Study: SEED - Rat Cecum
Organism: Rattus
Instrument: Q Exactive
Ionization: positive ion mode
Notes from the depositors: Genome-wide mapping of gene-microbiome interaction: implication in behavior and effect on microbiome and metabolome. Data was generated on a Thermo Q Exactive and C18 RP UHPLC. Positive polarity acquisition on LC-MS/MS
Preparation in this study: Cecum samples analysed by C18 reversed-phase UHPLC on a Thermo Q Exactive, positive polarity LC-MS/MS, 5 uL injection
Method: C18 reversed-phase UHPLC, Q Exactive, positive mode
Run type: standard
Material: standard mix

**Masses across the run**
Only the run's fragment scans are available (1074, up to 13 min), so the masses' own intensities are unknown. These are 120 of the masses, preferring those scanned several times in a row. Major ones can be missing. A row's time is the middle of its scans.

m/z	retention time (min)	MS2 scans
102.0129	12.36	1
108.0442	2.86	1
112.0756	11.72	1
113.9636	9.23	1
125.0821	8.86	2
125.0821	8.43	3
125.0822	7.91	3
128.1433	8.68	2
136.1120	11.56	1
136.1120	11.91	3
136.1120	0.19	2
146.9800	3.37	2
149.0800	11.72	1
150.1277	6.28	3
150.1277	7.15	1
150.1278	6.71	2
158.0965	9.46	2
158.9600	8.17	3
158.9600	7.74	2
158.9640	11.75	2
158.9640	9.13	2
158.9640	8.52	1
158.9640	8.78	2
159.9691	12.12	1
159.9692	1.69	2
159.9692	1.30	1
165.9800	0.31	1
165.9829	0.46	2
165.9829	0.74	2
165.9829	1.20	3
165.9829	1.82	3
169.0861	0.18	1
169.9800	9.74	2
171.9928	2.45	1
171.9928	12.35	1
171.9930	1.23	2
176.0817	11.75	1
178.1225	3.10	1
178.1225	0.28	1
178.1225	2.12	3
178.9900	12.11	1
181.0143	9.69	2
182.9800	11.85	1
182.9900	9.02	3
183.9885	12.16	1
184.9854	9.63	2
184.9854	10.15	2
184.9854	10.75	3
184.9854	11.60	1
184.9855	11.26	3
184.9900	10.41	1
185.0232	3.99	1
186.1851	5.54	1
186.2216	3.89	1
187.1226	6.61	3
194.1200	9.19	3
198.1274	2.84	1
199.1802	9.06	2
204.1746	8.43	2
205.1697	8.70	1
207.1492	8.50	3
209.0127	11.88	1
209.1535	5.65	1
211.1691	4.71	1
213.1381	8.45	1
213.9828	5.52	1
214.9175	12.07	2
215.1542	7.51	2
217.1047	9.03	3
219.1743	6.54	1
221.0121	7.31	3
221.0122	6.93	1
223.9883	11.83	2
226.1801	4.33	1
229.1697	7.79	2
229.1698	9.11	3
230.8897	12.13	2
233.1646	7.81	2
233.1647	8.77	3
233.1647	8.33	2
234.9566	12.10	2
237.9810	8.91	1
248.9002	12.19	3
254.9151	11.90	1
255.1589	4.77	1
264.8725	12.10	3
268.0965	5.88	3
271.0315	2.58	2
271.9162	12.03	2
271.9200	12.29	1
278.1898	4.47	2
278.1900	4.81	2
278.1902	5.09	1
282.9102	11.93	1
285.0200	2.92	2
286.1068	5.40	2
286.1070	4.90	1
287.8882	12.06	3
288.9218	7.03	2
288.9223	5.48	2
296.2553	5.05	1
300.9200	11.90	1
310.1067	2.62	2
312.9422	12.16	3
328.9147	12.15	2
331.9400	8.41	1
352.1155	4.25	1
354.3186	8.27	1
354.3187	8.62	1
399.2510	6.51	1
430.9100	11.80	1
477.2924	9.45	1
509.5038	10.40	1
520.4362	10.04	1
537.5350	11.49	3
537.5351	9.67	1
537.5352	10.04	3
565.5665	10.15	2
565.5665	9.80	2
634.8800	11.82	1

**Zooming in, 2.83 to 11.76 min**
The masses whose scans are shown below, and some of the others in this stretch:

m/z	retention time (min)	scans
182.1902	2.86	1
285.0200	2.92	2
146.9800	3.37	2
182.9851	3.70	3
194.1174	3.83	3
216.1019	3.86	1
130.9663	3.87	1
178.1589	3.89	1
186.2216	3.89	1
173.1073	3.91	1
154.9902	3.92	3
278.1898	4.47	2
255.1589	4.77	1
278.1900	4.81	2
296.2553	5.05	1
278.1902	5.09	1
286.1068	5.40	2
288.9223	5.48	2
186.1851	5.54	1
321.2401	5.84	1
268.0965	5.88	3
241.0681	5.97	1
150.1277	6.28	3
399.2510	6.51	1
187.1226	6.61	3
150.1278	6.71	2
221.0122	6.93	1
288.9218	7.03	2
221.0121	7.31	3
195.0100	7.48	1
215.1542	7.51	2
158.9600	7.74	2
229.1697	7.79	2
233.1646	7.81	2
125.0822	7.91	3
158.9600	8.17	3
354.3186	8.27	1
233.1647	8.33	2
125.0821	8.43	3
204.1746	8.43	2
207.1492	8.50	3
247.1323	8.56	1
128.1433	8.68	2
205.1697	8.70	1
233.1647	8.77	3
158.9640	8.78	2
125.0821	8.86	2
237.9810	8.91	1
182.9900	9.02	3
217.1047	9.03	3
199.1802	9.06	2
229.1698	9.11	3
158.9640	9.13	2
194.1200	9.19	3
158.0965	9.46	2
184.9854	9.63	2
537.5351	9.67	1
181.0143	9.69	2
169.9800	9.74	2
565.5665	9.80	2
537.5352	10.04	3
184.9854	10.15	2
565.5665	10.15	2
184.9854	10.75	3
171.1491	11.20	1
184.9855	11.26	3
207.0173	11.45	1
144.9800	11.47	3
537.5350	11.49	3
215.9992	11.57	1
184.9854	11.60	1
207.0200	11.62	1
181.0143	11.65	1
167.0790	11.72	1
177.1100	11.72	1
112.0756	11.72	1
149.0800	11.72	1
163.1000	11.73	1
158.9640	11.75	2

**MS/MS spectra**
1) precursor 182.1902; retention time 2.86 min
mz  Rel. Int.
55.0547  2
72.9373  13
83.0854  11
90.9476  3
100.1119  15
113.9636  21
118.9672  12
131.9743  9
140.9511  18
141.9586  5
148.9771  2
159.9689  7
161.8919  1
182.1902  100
Composition C12H24N+; not identified further.

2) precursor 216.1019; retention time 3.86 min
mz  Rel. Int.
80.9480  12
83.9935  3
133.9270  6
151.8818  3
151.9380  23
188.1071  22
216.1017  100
Tentative composition C13H14NO2+.

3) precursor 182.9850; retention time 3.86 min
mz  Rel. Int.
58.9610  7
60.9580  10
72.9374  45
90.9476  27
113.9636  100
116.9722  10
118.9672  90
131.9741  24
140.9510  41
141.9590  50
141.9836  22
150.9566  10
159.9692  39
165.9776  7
Likely inorganic or metal-containing ion. Confidence 0.80.

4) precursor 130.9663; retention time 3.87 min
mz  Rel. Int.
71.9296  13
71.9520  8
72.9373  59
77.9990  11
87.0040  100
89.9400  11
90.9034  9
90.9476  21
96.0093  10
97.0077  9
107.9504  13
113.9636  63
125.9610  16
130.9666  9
Probably not a sample metabolite as such: iron adduct ion, FeC2H5NO2+. Confidence 0.97.

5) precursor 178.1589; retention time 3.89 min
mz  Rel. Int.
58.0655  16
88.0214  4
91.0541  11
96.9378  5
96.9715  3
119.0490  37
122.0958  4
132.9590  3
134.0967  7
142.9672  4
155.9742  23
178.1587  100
Tentative composition C12H20N+.

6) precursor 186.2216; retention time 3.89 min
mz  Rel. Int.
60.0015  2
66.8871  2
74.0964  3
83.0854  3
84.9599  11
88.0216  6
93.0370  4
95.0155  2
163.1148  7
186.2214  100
Tentative composition C12H28N+.

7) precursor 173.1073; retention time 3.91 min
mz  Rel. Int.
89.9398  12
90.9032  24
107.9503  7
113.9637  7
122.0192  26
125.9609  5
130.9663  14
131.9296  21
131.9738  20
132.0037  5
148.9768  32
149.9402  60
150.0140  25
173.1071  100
Likely inorganic or metal-containing ion. This scan alone may not settle the call. Confidence 0.78.

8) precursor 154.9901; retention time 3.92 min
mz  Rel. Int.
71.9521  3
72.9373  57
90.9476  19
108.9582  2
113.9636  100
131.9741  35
Likely inorganic or metal-containing ion. Confidence 0.80.

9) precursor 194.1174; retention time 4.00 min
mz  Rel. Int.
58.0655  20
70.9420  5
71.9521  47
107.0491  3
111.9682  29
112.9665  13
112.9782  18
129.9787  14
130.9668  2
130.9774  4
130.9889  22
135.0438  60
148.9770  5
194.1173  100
Likely formula C11H16NO2 ([M]+, ion C11H16NO2+).

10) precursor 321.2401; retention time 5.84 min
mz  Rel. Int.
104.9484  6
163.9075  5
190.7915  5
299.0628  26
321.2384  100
Composition C18H34NaO3+; not identified further. This ion alone may not settle the call.

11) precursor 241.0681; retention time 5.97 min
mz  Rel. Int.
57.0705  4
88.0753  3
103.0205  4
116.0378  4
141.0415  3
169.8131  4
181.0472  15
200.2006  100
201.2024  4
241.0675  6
Tentative composition C9H14NaO6+. Some main peaks are unassigned, so the spectrum may be mixed.

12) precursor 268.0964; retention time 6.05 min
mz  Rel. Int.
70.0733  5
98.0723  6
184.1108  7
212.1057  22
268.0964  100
Composition C16H14NO3+; not identified further. This scan alone may not settle the call.

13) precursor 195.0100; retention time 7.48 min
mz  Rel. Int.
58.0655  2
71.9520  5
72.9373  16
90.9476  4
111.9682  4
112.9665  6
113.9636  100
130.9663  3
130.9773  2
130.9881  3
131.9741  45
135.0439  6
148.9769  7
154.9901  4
Likely inorganic or metal-containing ion. Confidence 0.80.

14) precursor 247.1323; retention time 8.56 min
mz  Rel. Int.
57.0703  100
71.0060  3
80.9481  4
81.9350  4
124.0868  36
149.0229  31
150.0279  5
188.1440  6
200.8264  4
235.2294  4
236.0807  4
No formula scored well. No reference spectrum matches.

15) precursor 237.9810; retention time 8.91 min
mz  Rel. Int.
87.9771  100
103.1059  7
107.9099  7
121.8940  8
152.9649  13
Likely inorganic or metal-containing ion. Confidence 0.65.

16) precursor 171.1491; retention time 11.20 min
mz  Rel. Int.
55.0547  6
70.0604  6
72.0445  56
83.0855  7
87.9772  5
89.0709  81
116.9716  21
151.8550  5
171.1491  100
Likely formula C9H18N2O ([M+H]+, ion C9H19N2O+). Confidence 0.88.
Assigned peaks: 55.0547: C4H7+ | 72.0445: C3H6NO+ | 83.0855: C6H11+ | 89.0709: C3H9N2O+ | 171.1491: precursor
Chance of each structure for C9H18N2O [M+H]+: 0.27 3-Cyclohexyl-1,1-dimethylurea, CN(C)C(=O)NC1CCCCC1 | 0.73 not listed

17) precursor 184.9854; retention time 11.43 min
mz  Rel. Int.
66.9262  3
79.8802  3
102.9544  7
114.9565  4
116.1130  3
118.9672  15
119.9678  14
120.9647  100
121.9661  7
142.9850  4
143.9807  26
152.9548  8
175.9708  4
Likely inorganic or metal-containing ion. Confidence 0.80.

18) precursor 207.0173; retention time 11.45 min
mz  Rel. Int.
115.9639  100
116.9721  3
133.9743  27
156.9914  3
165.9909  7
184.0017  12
Likely inorganic or metal-containing ion. Confidence 0.80.

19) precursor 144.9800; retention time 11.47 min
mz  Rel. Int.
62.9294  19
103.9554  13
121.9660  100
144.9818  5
Likely inorganic or metal-containing ion. This scan alone may not settle the call. Confidence 0.78.

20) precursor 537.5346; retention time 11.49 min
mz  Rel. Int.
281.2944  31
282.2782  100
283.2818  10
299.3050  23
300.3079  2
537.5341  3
Tentatively N-[2-(hexadecanoylamino)ethyl]hexadecanamide, CCCCCCCCCCCCCCCC(=O)NCCNC(=O)CCCCCCCCCCCCCCC or a related isomer (C34H68N2O2, [M+H]+). Confidence 0.68.
Assigned peaks: 281.2944: C18H37N2+ | 282.2782: C18H36NO+ | 299.3050: C18H39N2O+ | 537.5341: precursor

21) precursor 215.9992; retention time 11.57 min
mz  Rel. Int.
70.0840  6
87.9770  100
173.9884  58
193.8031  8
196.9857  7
Likely inorganic or metal-containing ion. Confidence 0.65.

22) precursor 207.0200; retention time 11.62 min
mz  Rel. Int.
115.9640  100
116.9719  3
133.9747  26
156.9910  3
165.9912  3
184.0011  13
Likely inorganic or metal-containing ion. This scan alone may not settle the call. Confidence 0.78.

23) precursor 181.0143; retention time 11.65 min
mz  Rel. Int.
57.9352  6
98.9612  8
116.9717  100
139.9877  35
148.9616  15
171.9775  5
Likely inorganic or metal-containing ion. Confidence 0.80.

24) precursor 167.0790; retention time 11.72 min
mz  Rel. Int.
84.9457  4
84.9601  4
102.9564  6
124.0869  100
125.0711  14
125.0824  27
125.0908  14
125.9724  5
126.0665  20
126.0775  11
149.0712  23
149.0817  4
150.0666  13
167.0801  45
No formula scored well. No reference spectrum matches.

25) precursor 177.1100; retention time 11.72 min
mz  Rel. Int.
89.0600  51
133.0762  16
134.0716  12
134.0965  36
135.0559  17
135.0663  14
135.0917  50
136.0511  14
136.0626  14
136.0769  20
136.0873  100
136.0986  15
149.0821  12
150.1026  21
Possibly a dimer of the ion at 89.0600. No formula scored well. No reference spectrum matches.

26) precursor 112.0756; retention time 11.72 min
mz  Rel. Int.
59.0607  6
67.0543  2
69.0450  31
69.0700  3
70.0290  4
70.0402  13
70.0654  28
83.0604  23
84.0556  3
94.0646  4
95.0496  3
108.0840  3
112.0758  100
Likely formula C6H9NO ([M+H]+, ion C6H10NO+).

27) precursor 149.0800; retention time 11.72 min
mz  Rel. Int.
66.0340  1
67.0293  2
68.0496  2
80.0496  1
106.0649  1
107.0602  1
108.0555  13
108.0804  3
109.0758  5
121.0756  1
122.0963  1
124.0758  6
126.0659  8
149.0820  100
No formula scored well. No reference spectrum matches.

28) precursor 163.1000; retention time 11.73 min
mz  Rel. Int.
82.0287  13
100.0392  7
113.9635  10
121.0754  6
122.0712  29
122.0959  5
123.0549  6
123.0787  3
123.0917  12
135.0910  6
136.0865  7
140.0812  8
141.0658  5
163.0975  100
Composition C8H11N4+; not identified further.

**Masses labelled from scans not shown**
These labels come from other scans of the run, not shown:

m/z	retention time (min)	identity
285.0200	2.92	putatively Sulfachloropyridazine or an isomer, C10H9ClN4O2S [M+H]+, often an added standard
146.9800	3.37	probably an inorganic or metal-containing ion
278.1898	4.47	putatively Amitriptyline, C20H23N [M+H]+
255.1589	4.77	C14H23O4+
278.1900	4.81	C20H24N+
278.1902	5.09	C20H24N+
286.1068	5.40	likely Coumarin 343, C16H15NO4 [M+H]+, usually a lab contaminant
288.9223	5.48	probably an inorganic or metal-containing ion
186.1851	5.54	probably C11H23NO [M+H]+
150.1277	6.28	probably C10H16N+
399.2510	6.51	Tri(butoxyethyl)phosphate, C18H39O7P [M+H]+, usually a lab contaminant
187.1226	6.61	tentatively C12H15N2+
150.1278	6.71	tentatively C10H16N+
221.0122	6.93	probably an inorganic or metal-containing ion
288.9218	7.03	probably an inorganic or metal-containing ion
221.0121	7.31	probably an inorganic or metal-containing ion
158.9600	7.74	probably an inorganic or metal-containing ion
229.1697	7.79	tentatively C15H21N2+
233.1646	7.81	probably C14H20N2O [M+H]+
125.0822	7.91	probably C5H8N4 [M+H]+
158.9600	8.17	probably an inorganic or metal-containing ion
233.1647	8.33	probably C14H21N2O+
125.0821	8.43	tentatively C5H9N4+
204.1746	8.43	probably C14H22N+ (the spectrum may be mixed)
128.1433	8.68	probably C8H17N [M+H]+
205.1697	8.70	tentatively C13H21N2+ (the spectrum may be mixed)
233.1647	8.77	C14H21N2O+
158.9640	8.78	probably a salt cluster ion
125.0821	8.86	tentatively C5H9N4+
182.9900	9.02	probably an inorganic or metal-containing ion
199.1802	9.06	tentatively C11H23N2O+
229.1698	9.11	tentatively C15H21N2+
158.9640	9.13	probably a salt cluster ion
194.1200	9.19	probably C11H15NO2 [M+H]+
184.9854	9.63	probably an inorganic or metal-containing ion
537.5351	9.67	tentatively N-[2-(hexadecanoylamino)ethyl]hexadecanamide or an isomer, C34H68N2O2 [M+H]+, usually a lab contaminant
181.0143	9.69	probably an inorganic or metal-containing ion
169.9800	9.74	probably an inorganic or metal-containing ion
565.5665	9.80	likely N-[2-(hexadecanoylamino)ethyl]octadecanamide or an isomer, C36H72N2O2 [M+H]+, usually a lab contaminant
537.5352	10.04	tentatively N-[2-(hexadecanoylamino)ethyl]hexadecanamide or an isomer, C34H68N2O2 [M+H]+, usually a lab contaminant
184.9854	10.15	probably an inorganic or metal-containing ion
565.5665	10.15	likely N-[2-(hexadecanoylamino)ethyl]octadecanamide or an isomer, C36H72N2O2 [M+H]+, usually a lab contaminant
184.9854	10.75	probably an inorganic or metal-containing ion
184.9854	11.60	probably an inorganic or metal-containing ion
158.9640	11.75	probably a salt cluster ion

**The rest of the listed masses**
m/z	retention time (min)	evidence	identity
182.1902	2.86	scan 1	probably C12H24N+
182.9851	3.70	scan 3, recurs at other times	probably an inorganic or metal-containing ion (perhaps background, or a peak's tail)
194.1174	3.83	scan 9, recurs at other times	probably C11H16NO2 [M]+ (perhaps background, or a peak's tail)
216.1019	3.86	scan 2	tentatively C13H14NO2+
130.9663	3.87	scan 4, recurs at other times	probably an iron adduct ion (perhaps background, or a peak's tail)
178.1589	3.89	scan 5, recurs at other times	tentatively C12H20N+ (perhaps background, or a peak's tail)
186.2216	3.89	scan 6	tentatively C12H28N+
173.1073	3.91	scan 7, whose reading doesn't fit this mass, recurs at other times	not assigned (perhaps background, or a peak's tail)
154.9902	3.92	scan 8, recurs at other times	probably an inorganic or metal-containing ion (perhaps background, or a peak's tail)
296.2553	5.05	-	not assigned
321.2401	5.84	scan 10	probably C18H34NaO3+
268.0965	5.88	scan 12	probably C16H14NO3+
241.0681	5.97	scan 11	tentatively C9H14NaO6+ (the spectrum may be mixed)
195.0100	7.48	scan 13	probably an inorganic or metal-containing ion
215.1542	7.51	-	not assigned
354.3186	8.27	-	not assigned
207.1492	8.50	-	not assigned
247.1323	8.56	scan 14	not assigned
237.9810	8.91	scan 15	probably an inorganic or metal-containing ion
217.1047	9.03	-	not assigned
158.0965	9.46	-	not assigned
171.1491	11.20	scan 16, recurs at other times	probably C9H18N2O [M+H]+ (perhaps background, or a peak's tail)
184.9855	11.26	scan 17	probably an inorganic or metal-containing ion
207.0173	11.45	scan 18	probably an inorganic or metal-containing ion
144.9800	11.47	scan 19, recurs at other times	probably an inorganic or metal-containing ion (perhaps background, or a peak's tail)
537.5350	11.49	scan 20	tentatively N-[2-(hexadecanoylamino)ethyl]hexadecanamide or an isomer, C34H68N2O2 [M+H]+, usually a lab contaminant
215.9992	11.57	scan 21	probably an inorganic or metal-containing ion
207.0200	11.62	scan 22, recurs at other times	probably an inorganic or metal-containing ion (perhaps background, or a peak's tail)
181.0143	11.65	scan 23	probably an inorganic or metal-containing ion
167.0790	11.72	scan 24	not assigned
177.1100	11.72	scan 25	not assigned
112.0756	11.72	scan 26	probably C6H9NO [M+H]+
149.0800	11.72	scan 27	not assigned
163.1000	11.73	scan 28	probably C8H11N4+